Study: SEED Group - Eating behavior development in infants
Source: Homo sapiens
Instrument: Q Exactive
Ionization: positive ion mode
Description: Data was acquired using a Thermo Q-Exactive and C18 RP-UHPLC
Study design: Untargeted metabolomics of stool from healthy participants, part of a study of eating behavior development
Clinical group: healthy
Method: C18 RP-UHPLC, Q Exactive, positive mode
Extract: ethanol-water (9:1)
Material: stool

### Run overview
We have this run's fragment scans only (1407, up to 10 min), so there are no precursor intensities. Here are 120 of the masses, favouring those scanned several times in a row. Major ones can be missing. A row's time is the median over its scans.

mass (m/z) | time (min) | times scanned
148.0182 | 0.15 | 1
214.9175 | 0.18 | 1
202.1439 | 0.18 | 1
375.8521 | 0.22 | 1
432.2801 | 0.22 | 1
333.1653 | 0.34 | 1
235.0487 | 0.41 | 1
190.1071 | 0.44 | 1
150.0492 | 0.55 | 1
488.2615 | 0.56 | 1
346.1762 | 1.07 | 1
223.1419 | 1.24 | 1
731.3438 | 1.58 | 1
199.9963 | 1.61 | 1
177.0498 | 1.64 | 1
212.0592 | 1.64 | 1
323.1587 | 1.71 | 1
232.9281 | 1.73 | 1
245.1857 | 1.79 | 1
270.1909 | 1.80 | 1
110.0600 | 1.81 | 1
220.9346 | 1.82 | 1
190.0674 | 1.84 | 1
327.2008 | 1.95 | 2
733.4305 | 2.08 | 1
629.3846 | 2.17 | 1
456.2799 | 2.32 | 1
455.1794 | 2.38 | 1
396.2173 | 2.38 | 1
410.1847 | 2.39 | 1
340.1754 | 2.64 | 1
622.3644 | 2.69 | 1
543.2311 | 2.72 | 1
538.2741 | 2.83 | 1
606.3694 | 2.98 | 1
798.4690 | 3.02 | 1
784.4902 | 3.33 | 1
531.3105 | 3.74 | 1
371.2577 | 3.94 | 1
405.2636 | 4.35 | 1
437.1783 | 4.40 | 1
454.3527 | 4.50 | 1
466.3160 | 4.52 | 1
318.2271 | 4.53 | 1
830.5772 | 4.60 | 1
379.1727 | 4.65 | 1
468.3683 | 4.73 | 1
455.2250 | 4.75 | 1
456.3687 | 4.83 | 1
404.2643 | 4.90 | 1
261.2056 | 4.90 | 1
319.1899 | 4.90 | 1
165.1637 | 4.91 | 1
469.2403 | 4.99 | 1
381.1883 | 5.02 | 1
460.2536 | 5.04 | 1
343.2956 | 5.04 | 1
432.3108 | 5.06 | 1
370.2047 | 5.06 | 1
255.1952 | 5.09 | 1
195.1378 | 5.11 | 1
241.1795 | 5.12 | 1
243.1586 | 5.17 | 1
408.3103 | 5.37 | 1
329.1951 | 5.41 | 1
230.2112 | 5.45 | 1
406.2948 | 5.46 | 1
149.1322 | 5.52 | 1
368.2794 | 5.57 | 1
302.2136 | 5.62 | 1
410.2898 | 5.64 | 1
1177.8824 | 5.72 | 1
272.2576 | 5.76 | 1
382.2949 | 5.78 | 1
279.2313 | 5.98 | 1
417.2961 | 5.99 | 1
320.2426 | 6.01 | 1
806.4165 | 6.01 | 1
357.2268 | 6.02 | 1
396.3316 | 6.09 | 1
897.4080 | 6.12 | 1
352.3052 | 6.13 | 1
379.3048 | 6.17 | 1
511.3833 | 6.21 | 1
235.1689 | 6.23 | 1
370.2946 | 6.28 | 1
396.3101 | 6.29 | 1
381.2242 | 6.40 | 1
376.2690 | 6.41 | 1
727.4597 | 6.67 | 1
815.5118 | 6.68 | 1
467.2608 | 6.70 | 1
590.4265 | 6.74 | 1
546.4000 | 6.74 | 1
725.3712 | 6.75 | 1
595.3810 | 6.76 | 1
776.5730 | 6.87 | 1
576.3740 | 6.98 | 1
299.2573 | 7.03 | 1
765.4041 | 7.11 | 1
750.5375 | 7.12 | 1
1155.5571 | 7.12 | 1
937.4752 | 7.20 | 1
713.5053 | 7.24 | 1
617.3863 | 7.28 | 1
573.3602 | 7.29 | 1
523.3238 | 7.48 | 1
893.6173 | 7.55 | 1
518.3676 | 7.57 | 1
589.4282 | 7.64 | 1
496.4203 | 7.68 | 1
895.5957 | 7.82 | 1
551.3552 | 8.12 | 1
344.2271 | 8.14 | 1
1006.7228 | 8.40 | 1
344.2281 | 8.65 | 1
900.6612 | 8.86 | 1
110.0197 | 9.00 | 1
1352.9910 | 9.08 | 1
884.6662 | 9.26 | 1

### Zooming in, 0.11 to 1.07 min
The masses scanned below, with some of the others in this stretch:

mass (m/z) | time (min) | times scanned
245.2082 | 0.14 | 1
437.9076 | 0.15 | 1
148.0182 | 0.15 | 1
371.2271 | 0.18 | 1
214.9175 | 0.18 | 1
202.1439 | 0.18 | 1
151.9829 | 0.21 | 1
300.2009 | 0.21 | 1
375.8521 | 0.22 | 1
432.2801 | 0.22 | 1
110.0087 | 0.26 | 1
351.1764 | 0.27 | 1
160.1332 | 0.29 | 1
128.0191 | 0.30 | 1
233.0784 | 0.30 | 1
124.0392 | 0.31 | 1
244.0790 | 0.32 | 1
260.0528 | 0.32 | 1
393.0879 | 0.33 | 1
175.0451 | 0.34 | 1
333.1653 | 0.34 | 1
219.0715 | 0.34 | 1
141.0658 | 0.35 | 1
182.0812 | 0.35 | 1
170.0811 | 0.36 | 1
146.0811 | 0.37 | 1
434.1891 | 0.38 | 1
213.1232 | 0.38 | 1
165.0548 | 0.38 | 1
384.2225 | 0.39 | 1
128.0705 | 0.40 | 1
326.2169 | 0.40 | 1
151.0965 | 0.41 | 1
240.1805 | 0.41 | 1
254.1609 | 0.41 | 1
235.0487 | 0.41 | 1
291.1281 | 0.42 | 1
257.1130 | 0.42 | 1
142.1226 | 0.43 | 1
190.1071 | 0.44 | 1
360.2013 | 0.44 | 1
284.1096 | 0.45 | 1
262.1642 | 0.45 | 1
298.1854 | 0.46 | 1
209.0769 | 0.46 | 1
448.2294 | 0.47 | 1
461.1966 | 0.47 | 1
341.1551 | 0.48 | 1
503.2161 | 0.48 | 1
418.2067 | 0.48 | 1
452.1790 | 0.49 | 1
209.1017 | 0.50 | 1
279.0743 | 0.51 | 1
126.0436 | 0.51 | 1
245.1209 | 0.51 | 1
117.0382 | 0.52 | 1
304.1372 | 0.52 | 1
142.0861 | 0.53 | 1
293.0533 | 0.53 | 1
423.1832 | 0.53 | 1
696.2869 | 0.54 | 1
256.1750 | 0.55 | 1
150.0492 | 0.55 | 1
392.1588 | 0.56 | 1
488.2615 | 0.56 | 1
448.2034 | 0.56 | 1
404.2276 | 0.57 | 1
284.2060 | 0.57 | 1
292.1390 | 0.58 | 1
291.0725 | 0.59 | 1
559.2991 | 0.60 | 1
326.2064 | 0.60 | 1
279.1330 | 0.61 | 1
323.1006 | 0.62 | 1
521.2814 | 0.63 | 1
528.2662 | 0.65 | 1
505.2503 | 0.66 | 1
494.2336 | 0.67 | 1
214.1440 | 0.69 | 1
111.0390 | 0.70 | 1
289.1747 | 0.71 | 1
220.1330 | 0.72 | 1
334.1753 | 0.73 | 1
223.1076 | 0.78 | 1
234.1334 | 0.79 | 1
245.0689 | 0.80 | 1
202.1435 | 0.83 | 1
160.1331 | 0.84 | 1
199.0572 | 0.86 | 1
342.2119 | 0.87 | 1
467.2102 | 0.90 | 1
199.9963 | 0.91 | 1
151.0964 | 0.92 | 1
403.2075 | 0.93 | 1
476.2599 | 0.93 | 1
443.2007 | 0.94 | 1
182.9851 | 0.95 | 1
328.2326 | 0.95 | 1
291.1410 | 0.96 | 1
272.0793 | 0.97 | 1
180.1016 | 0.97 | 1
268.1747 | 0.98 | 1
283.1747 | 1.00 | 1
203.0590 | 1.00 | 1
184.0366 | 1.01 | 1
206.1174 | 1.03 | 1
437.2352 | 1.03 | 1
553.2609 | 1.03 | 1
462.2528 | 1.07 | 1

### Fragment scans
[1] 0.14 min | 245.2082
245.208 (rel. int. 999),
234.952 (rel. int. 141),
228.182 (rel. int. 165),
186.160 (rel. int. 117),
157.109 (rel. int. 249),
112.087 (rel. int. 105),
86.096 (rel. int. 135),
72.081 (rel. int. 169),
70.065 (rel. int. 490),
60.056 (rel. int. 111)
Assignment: Ion formula probably C10H25N6O+. Estimated probability 0.60. Class: Carboxylic acids and derivatives.
Peak formulas, by exact mass: 245.208 C10H25N6O+ precursor; 228.182 C10H22N5O+; 186.160 C9H20N3O+; 157.109 C6H13N4O+; 112.087 C5H10N3+; 86.096 C5H12N+; 72.081 C4H10N+; 70.065 C4H8N+
Chance of each structure for C10H24N6O [M+H]+: 0.12 CC(CN)CNC(=O)C(N)CCCN=C(N)N; 0.05 N=C(N)NCCCC(N)C(=O)NCCCCN (in silico); 0.83 not listed

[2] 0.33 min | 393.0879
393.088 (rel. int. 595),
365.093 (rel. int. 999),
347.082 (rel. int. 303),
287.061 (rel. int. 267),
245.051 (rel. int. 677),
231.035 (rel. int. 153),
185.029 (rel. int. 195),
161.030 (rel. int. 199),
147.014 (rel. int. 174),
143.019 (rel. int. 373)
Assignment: Mass differences fit CO to 365.093, CH2O2 to 347.082, C6H10O5 to 231.035. Formula: undetermined. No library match.

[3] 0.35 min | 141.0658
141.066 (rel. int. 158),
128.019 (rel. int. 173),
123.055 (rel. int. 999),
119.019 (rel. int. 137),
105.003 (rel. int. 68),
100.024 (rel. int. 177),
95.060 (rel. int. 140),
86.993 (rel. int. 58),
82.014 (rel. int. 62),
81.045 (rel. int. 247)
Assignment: Ion C6H9N2O2+, likely [M+H]+ of C6H8N2O2; structure open. Estimated probability 0.96.
Peak formulas, by exact mass: 141.066 C6H9N2O2+ precursor; 123.055 C6H7N2O+; 95.060 C5H7N2+; 81.045 C4H5N2+
Chance of each structure for C6H8N2O2 [M+H]+: 0.47 imidazole propionate, O=C(O)CCc1c[nH]cn1; 0.05 2-(1,2-dihydropyrazin-2-yl)acetic acid, O=C(O)CC1C=NC=CN1; 0.48 not listed

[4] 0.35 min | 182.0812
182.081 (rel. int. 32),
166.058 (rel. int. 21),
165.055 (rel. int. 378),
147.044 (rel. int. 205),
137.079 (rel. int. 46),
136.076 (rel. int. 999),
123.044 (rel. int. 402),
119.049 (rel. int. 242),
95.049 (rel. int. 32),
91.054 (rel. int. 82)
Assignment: C9H11NO3, seen as [M+H]+. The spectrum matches Tyrosine, NC(Cc1ccc(O)cc1)C(=O)O (MSI level 2). (Organic acids and derivatives > Carboxylic acids and derivatives).
Peak formulas, by exact mass: 182.081 C9H12NO3+ precursor; 165.055 C9H9O3+; 147.044 C9H7O2+; 136.076 C8H10NO+; 123.044 C7H7O2+; 119.049 C8H7O+; 95.049 C6H7O+; 91.054 C7H7+

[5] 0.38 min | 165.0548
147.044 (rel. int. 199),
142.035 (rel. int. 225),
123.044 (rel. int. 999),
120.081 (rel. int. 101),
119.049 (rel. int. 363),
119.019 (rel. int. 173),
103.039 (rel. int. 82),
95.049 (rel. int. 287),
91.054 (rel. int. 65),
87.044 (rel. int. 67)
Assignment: Comes out with scan 4, and the two masses fit one molecule, C9H11NO3, as [M+H]+ there and [M+H-NH3]+ here. Without that clue: Level 3: C9H8O3 | [M+H]+ | O=C1CCc2ccc(O)cc2O1 or isomer. (Phenylpropanoids and polyketides / 3,4-dihydrocoumarins).
Peak formulas, by exact mass: 147.044 C9H7O2+; 123.044 C7H7O2+; 119.049 C8H7O+; 95.049 C6H7O+

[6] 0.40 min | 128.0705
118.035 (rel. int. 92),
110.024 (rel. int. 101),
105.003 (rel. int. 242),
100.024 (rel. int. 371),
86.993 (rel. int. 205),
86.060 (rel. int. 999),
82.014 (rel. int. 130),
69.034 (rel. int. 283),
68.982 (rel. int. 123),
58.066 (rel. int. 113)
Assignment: Composition C6H10NO2+; not identified further. Estimated probability 0.99.
Peak formulas, by exact mass: 86.060 C4H8NO+; 69.034 C4H5O+; 58.066 C3H8N+

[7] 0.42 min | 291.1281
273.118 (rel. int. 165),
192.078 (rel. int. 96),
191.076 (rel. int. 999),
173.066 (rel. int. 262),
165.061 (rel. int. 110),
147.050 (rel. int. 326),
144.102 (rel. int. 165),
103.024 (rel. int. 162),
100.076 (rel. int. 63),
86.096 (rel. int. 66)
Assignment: Mass differences fit H2O to 273.118. Small ions: 100.076 C5H10NO+, 86.096 C5H12N+. Formula: undetermined. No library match.

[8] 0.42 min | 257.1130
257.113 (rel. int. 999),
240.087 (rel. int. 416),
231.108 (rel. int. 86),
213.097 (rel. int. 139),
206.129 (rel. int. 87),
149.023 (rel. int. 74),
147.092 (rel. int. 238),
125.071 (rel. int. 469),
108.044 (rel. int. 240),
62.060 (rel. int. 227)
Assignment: Ion C11H17N2O5+, likely [M+H]+ of C11H16N2O5; structure open. Estimated probability 0.75.
Peak formulas, by exact mass: 257.113 C11H17N2O5+ precursor; 240.087 C11H14NO5+; 149.023 C8H5O3+; 147.092 C9H11N2+; 125.071 C6H9N2O+; 108.044 C6H6NO+; 62.060 C2H8NO+
Chance of each structure for C11H16N2O5 [M+H]+: 0.39 1-(beta-Ribofuranosyl)-1,4-dihydronicotinamide, NC(=O)C1=CN(C2OC(CO)C(O)C2O)C=CC1; 0.13 NC(=O)C1=CN(C2OC(CO)C(O)C2O)CC=C1; 0.09 NC(=O)C1=CC=CN(C2OC(CO)C(O)C2O)C1; 0.39 not listed

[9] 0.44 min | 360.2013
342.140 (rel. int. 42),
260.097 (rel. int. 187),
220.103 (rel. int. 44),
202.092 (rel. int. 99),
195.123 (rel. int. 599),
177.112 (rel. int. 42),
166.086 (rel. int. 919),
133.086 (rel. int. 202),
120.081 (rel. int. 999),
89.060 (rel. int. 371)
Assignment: Candidate ion formulas, none certain: C17H30NO7+, score 0.56. If C17H30NO7+: fragment formulas: 195.123 C8H19O5+, 177.112 C8H17O4+, 166.086 C9H12NO2+, 89.060 C4H9O2+. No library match.

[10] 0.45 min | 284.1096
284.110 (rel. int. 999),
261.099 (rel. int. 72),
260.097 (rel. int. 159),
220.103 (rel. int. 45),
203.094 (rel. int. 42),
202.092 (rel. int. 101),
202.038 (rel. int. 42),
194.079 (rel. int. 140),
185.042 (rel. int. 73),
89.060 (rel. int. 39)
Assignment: Small ions: 89.060 C4H9O2+. Commonly read as 89.060 (polyethylene glycol unit), though other structures fit. Formula: undetermined. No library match.

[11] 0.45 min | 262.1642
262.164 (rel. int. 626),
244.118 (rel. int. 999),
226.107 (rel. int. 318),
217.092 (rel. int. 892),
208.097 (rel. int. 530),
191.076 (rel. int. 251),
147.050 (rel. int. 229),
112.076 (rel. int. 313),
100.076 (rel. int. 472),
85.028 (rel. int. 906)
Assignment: acylcarnitine; CAR 5:0;O; C12H23NO5; [M+H]+.
Peak formulas, by exact mass: 262.164 C12H24NO5+ precursor; 112.076 C6H10NO+; 100.076 C5H10NO+; 85.028 C4H5O2+

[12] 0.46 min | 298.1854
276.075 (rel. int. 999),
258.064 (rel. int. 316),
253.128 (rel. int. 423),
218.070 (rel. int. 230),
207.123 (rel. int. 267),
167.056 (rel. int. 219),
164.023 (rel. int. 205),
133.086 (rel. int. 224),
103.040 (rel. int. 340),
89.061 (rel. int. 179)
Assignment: Composition C12H28NO7+; not identified further. This scan alone may not settle the call.

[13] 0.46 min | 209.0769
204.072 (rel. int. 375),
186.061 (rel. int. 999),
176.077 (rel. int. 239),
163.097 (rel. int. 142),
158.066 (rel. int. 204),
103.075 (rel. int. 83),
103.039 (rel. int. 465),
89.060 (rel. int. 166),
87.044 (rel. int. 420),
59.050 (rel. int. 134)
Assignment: Small ions: 103.075 C5H11O2+, 103.039 C4H7O3+, 89.060 C4H9O2+, 87.044 C4H7O2+, 59.050 C3H7O+. Commonly read as 89.060 (polyethylene glycol unit), though other structures fit. Formula: undetermined. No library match.

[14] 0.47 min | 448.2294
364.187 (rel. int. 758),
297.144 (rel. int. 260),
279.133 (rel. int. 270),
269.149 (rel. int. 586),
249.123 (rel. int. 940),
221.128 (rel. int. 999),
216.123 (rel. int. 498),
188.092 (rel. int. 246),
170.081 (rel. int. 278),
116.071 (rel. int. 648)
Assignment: Ion C19H34N3O9+, likely [M+H]+ of C19H33N3O9; structure open. Estimated probability 0.88.
Peak formulas, by exact mass: 364.187 C18H26N3O5+; 297.144 C14H21N2O5+; 269.149 C13H21N2O4+; 221.128 C12H17N2O2+; 216.123 C10H18NO4+; 188.092 C8H14NO4+; 170.081 C8H12NO3+; 116.071 C5H10NO2+
Chance of each structure for C19H33N3O9 [M+H]+: 0.18 CC(NC(=O)C(NCC(=O)C(O)C(O)C(O)CO)C(C)C)C(=O)N1CCCC1C(=O)O (in silico); 0.82 not listed

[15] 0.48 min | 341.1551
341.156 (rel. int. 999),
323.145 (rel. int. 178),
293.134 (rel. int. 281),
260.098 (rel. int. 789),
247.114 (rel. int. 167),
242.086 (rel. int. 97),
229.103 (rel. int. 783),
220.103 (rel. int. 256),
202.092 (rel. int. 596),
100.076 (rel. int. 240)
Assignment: Mass differences fit H2O to 323.145. Small ions: 100.076 C5H10NO+. Formula: undetermined. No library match.

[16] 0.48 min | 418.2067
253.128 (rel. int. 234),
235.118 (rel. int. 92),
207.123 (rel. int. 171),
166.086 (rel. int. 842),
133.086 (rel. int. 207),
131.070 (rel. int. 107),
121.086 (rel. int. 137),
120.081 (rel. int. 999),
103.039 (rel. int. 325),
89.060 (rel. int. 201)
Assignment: Candidate ion formulas, none certain: C19H32NO9+, score 0.79. If right, neutral C19H28O9, [M+NH4]+. If C19H32NO9+: fragment formulas: 253.128 C10H21O7+, 235.118 C10H19O6+, 207.123 C9H19O5+, 166.086 C9H12NO2+, 131.070 C6H11O3+, 103.039 C4H7O3+, 89.060 C4H9O2+. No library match.

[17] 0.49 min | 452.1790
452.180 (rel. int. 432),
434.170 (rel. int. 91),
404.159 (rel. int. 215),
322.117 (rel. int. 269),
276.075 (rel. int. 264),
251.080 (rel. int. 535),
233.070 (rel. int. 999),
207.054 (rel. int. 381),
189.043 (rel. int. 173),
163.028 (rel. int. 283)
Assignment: Formula: undetermined. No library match.

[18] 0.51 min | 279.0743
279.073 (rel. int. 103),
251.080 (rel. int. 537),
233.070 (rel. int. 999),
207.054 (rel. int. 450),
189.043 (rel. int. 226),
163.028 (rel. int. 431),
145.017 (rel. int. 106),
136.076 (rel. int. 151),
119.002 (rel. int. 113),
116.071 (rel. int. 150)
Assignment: Likely metal adduct ion. Estimated probability 0.60.

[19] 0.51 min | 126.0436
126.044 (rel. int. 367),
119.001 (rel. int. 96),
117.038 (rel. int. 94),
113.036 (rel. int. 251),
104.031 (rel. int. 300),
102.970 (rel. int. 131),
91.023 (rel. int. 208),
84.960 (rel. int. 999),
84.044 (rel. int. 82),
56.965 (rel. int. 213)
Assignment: Small ions: 84.044 C4H6NO+. Formula: undetermined. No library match.

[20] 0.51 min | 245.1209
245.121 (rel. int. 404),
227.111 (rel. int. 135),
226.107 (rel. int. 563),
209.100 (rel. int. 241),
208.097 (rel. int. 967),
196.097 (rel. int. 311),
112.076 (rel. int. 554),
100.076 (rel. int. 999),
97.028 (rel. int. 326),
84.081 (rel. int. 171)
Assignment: Small ions: 97.028 C5H5O2+. Formula: undetermined. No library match.

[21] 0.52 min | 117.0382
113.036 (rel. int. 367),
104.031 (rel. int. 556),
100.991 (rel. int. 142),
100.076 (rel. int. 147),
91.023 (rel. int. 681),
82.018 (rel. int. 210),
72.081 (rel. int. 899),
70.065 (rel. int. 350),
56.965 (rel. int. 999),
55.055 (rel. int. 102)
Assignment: Small ions: 55.055 C4H7+. Formula: undetermined. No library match.

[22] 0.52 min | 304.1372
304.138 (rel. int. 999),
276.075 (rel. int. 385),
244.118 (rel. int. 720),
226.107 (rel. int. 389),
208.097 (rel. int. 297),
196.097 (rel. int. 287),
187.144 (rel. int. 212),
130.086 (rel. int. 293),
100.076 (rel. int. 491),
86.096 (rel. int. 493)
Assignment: Ion formula probably C13H22NO7+. Estimated probability 0.67.
Peak formulas, by exact mass: 304.138 C13H22NO7+ precursor; 244.118 C11H18NO5+; 226.107 C11H16NO4+; 208.097 C11H14NO3+; 196.097 C10H14NO3+; 130.086 C6H12NO2+; 100.076 C5H10NO+; 86.096 C5H12N+

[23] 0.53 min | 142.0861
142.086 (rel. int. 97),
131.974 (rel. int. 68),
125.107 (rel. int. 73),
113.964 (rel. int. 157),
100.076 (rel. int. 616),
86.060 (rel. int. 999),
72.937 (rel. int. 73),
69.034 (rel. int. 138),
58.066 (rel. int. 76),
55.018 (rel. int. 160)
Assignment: Ion C7H12NO2+, likely [M+H]+ of C7H11NO2; structure open. Estimated probability 0.83.
Peak formulas, by exact mass: 142.086 C7H12NO2+ precursor; 100.076 C5H10NO+; 86.060 C4H8NO+; 69.034 C4H5O+; 58.066 C3H8N+; 55.018 C3H3O+
Chance of each structure for C7H11NO2 [M+H]+: 0.15 2-methyl-N-propanoylprop-2-enamide, C=C(C)C(=O)NC(=O)CC; 0.85 not listed

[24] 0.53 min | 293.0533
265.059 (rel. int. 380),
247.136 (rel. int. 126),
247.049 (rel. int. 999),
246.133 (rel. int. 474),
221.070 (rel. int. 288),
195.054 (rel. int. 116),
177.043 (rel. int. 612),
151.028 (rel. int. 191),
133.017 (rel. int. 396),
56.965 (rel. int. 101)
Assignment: Probably not a sample metabolite as such: calcium adduct ion, CaC9H17O8+. Estimated probability 0.74.

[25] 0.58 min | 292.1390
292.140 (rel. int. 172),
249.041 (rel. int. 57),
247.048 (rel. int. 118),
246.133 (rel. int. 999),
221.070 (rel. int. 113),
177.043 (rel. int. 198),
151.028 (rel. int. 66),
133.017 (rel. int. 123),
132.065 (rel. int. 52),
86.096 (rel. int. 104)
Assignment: Ion formula probably C12H22NO7+. Estimated probability 0.55. Class: Carboxylic acids and derivatives.
Peak formulas, by exact mass: 292.140 C12H22NO7+ precursor; 246.133 C11H20NO5+; 132.065 C5H10NO3+; 86.096 C5H12N+

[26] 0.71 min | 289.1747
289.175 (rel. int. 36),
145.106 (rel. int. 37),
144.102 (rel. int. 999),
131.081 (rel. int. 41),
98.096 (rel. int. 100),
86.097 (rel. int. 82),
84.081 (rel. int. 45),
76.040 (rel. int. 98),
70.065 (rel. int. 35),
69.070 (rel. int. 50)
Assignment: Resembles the [M+H]+ spectrum of Leucylvaline (CC(C)CC(N)C(=O)NC(C(=O)O)C(C)C, m/z 231.1703); the precursor differs by +C2H2O2. 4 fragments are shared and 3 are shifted. Likely C13H24N2O5, observed as [M+H]+. Treat the relationship as a lead only.
Peak formulas, by exact mass: 289.175 C13H25N2O5+ precursor; 144.102 C7H14NO2+; 86.097 C5H12N+; 70.065 C4H8N+; 69.070 C5H9+

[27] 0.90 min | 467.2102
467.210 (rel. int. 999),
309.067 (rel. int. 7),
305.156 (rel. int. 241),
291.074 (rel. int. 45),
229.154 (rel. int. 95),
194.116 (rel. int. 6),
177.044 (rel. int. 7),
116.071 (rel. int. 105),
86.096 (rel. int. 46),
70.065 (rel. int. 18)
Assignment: Mass differences fit C6H10O5 to 305.156. Small ions: 116.071 C5H10NO2+, 86.096 C5H12N+, 70.065 C4H8N+. Commonly read as 86.096 (leucine or isoleucine immonium), though other structures fit. Formula: undetermined. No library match.

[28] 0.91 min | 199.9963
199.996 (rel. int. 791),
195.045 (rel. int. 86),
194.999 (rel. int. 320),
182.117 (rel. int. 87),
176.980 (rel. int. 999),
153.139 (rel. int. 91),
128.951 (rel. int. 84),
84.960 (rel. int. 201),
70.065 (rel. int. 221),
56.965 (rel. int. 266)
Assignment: Probably not a sample metabolite as such: iron adduct ion, FeC2H9N4O2Na+. This scan alone may not settle the call. Estimated probability 0.92.

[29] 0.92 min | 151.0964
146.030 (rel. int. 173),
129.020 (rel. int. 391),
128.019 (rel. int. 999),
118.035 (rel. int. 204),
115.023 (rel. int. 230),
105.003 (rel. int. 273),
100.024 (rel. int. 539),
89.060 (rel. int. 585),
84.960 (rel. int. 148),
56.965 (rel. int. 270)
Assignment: Ion C6H15O4+, likely [M+H]+ of C6H14O4; structure open. Some main peaks are unassigned, so the spectrum may be mixed.

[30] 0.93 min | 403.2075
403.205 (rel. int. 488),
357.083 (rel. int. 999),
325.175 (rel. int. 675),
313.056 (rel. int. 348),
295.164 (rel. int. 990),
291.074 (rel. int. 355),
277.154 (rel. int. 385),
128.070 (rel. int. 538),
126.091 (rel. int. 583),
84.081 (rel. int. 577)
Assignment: Small ions: 126.091 C7H12NO+, 84.081 C5H10N+. Commonly read as 84.081 (lysine or pipecolate immonium), though other structures fit. Formula: undetermined. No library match.

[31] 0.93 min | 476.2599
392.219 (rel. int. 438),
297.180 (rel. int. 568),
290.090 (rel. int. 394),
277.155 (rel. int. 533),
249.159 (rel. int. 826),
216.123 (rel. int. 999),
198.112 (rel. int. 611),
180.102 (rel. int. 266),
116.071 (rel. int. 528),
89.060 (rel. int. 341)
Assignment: Ion C21H38N3O9+, likely [M+H]+ of C21H37N3O9; structure open. Estimated probability 0.83.
Peak formulas, by exact mass: 392.219 C20H30N3O5+; 297.180 C15H25N2O4+; 249.159 C14H21N2O2+; 216.123 C10H18NO4+; 198.112 C10H16NO3+; 180.102 C10H14NO2+; 116.071 C5H10NO2+; 89.060 C4H9O2+
Chance of each structure for C21H37N3O9 [M+H]+: 0.11 CC(C)C(NCC(=O)C(O)C(O)C(O)CO)C(=O)NC(C(=O)N1CCCC1C(=O)O)C(C)C (in silico); 0.89 not listed

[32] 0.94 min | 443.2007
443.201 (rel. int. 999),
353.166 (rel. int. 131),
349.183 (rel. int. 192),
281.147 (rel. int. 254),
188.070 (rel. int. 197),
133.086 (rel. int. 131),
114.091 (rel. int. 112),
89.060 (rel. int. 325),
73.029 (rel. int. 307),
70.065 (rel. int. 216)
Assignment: Mass differences fit C6H10O5 to 281.147. Small ions: 114.091 C6H12NO+, 89.060 C4H9O2+, 73.029 C3H5O2+, 70.065 C4H8N+. Commonly read as 89.060 (polyethylene glycol unit), 70.065 (proline immonium), though other structures fit. Formula: undetermined. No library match.

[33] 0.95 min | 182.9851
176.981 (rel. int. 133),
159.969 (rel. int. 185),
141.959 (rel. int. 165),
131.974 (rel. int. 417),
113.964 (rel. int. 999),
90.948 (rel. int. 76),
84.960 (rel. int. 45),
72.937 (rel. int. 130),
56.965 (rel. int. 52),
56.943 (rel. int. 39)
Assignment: Likely inorganic or metal-containing ion. Estimated probability 0.80.

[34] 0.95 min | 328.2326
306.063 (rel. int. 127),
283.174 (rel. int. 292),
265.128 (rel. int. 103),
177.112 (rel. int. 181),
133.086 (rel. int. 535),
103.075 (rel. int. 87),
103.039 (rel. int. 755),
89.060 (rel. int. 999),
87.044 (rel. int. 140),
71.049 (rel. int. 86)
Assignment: Ion C14H34NO7+, likely [M+NH4]+ of C14H30O7; structure open. Estimated probability 0.86. Class: Organooxygen compounds.
Peak formulas, by exact mass: 283.174 C12H27O7+; 177.112 C8H17O4+; 103.075 C5H11O2+; 103.039 C4H7O3+; 89.060 C4H9O2+; 87.044 C4H7O2+; 71.049 C4H7O+
Chance of each structure for C14H30O7 [M+NH4]+: 0.38 CCOCCOCCOCCOCCOCCOCCO; 0.04 CCC(O)COCCOCCOCCOCCOCCO; 0.58 not listed

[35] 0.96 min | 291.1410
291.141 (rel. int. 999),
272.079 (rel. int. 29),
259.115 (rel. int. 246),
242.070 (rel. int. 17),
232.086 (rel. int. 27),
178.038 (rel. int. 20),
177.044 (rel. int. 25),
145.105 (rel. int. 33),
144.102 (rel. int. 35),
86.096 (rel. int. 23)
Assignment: Mass differences fit CH4O to 259.115. Small ions: 144.102 C7H14NO2+, 86.096 C5H12N+. Formula: undetermined. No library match.

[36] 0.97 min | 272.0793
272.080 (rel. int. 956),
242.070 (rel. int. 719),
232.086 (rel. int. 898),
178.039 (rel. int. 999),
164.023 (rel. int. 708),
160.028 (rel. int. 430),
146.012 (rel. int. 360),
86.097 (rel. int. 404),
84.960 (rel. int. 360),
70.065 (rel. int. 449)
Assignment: Likely metal adduct ion. Estimated probability 0.52.

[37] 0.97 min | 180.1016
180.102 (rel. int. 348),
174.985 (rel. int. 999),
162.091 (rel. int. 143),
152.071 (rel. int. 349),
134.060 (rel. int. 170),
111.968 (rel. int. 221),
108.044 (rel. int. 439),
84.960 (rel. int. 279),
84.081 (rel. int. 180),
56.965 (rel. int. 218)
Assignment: Ion C10H14NO2+, likely [M+H]+ of C10H13NO2; structure open.

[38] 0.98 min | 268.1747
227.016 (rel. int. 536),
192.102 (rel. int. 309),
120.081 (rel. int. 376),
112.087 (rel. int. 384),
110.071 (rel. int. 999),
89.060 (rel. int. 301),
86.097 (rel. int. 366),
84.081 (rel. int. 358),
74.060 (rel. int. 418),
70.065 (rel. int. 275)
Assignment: Ion formula probably C11H26NO6+. The call may need more than this one scan. Estimated probability 0.55.
Peak formulas, by exact mass: 89.060 C4H9O2+

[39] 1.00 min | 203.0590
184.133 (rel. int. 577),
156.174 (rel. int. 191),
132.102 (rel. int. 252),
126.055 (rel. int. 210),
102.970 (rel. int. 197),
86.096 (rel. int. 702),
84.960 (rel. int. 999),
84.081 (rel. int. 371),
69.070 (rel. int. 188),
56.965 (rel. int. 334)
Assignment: Small ions: 126.055 C6H8NO2+, 86.096 C5H12N+, 84.081 C5H10N+, 69.070 C5H9+. Commonly read as 86.096 (leucine or isoleucine immonium), 84.081 (lysine or pipecolate immonium), though other structures fit. Formula: undetermined. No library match.

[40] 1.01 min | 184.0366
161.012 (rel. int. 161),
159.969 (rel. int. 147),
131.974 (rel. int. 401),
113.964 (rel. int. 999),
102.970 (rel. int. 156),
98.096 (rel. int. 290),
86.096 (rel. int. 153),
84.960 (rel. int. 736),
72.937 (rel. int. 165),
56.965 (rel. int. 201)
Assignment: Likely inorganic or metal-containing ion. Estimated probability 0.80.

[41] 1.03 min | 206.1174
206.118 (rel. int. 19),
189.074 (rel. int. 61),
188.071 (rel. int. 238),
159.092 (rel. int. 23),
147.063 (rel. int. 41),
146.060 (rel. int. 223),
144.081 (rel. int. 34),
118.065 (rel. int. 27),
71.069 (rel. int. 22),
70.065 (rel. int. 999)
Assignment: Ion C12H16NO2+, likely [M+H]+ of C12H15NO2; structure open. Estimated probability 0.87.
Peak formulas, by exact mass: 206.118 C12H16NO2+ precursor; 146.060 C9H8NO+; 70.065 C4H8N+
Chance of each structure for C12H15NO2 [M+H]+: 0.38 (3-methylphenyl) pyrrolidine-2-carboxylate, Cc1cccc(OC(=O)C2CCCN2)c1; 0.08 (4-methylphenyl) pyrrolidine-2-carboxylate, Cc1ccc(OC(=O)C2CCCN2)cc1; 0.54 not listed

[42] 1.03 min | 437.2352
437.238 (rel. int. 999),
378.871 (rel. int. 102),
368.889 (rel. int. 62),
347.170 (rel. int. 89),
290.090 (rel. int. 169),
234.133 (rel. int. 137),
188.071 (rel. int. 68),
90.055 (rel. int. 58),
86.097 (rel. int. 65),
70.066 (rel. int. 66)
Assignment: Small ions: 90.055 C3H8NO2+, 86.097 C5H12N+, 70.066 C4H8N+. Commonly read as 86.097 (leucine or isoleucine immonium), 70.066 (proline immonium), though other structures fit. Formula: undetermined. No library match.

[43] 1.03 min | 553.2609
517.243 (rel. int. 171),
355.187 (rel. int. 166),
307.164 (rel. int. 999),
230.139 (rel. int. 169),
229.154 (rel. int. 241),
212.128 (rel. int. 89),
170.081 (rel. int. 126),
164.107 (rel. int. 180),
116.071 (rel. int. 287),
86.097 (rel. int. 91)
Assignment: Mass differences fit C12H20O10 to 229.154. Small ions: 164.107 C10H14NO+, 116.071 C5H10NO2+, 86.097 C5H12N+. Formula: undetermined. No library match.

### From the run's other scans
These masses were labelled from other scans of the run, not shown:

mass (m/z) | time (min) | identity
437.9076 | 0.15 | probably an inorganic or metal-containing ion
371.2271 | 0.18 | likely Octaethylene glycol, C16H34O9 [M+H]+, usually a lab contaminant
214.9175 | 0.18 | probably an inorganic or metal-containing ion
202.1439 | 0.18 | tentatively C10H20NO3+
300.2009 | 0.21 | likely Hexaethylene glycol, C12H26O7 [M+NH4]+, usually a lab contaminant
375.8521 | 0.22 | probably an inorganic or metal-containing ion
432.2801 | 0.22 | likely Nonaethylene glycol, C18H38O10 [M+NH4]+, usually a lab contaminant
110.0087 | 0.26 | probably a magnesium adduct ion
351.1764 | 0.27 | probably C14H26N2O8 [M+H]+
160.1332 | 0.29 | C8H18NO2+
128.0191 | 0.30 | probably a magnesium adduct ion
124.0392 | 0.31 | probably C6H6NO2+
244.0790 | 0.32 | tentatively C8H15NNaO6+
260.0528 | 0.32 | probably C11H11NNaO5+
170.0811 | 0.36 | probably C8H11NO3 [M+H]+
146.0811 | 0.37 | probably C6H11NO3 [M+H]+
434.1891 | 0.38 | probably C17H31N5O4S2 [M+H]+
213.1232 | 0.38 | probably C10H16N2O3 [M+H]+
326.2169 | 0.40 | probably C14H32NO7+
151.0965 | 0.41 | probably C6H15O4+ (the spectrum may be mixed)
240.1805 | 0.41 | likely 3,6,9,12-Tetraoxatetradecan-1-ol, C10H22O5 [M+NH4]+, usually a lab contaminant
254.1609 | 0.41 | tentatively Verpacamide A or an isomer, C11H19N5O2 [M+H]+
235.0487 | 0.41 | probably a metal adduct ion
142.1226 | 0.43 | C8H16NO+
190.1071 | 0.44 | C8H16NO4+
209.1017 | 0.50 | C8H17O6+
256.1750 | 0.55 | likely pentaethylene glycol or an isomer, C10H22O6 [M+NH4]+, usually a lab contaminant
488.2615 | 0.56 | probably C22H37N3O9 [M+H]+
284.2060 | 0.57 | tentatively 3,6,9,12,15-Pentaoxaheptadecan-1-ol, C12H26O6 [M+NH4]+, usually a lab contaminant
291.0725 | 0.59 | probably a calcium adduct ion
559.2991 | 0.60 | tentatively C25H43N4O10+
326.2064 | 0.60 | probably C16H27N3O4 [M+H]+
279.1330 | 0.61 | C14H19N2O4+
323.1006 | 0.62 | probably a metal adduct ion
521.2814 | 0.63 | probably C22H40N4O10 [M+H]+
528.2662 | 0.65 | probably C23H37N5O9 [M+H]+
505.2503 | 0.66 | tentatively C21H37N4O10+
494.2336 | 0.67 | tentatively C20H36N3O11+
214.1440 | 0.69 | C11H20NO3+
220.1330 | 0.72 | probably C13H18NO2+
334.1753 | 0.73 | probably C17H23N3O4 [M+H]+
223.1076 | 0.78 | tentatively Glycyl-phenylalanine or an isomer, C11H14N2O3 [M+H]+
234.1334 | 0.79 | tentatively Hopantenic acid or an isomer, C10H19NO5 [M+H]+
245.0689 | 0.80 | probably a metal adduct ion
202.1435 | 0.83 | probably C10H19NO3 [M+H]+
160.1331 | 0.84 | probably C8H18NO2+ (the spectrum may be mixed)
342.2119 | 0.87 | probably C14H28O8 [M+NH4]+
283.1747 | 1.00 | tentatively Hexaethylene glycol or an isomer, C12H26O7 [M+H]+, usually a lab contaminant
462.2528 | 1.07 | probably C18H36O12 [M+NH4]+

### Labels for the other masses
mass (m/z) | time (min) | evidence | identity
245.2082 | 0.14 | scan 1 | tentatively C10H25N6O+
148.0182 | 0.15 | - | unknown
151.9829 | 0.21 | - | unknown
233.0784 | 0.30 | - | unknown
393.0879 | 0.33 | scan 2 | unknown
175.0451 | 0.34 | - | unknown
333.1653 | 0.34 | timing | probably [M+H-H2O]+ of the molecule that gives 351.1764 (C14H26N2O8)
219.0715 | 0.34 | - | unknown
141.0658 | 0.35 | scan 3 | probably C6H8N2O2 [M+H]+
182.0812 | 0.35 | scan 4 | putatively Tyrosine, C9H11NO3 [M+H]+
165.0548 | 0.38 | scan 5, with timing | tentatively O=C1CCc2ccc(O)cc2O1 or an isomer, C9H8O3 [M+H]+, though it may just be [M+H-NH3]+ of the molecule that gives 182.0812 (putatively Tyrosine)
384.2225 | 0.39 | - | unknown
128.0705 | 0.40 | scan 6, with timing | probably [M+H-H2O]+ of the molecule that gives 146.0811 (C6H11NO3)
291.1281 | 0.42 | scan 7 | unknown
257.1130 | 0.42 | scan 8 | probably C11H16N2O5 [M+H]+
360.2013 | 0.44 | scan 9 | unknown
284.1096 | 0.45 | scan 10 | unknown
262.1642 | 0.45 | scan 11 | CAR 5:0;O, C12H23NO5 [M+H]+
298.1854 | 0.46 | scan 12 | probably C12H28NO7+
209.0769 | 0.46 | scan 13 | unknown
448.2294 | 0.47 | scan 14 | probably C19H33N3O9 [M+H]+
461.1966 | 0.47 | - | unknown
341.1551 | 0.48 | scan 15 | unknown
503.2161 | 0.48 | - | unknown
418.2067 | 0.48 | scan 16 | unknown
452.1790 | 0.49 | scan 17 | unknown
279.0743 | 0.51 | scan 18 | probably a metal adduct ion
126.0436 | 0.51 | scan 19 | unknown
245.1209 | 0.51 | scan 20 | unknown
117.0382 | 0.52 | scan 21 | unknown
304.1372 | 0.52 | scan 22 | tentatively C13H22NO7+
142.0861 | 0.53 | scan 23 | probably C7H11NO2 [M+H]+
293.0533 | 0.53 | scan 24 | probably a calcium adduct ion
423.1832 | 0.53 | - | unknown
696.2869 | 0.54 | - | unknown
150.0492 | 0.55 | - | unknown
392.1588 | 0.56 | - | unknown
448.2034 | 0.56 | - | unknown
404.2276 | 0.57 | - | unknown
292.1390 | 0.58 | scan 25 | tentatively C12H22NO7+
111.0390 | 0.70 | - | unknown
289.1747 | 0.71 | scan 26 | probably C13H24N2O5 [M+H]+
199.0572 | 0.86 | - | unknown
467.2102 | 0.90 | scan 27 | unknown
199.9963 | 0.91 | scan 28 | probably an iron adduct ion
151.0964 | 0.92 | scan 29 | probably C6H14O4 [M+H]+ (the spectrum may be mixed)
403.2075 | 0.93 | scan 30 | unknown
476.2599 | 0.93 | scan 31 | probably C21H37N3O9 [M+H]+
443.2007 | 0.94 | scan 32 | unknown
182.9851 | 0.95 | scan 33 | probably an inorganic or metal-containing ion
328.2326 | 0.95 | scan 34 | probably C14H30O7 [M+NH4]+
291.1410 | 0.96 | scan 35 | unknown
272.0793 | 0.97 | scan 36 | probably a metal adduct ion
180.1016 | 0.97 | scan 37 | probably C10H13NO2 [M+H]+
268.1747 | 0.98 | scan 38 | tentatively C11H26NO6+
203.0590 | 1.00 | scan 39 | unknown
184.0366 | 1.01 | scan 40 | probably an inorganic or metal-containing ion
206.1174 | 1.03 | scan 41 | probably C12H15NO2 [M+H]+
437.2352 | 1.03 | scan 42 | unknown
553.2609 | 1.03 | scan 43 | unknown

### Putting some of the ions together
- At 0.27 min, 2 masses probably come from one molecule, C14H26N2O8: 351.1764 [M+H]+ and 333.1653 [M+H-H2O]+.
- At 0.37 min, 2 masses probably come from one molecule, C6H11NO3: 146.0811 [M+H]+ and 128.0705 [M+H-H2O]+.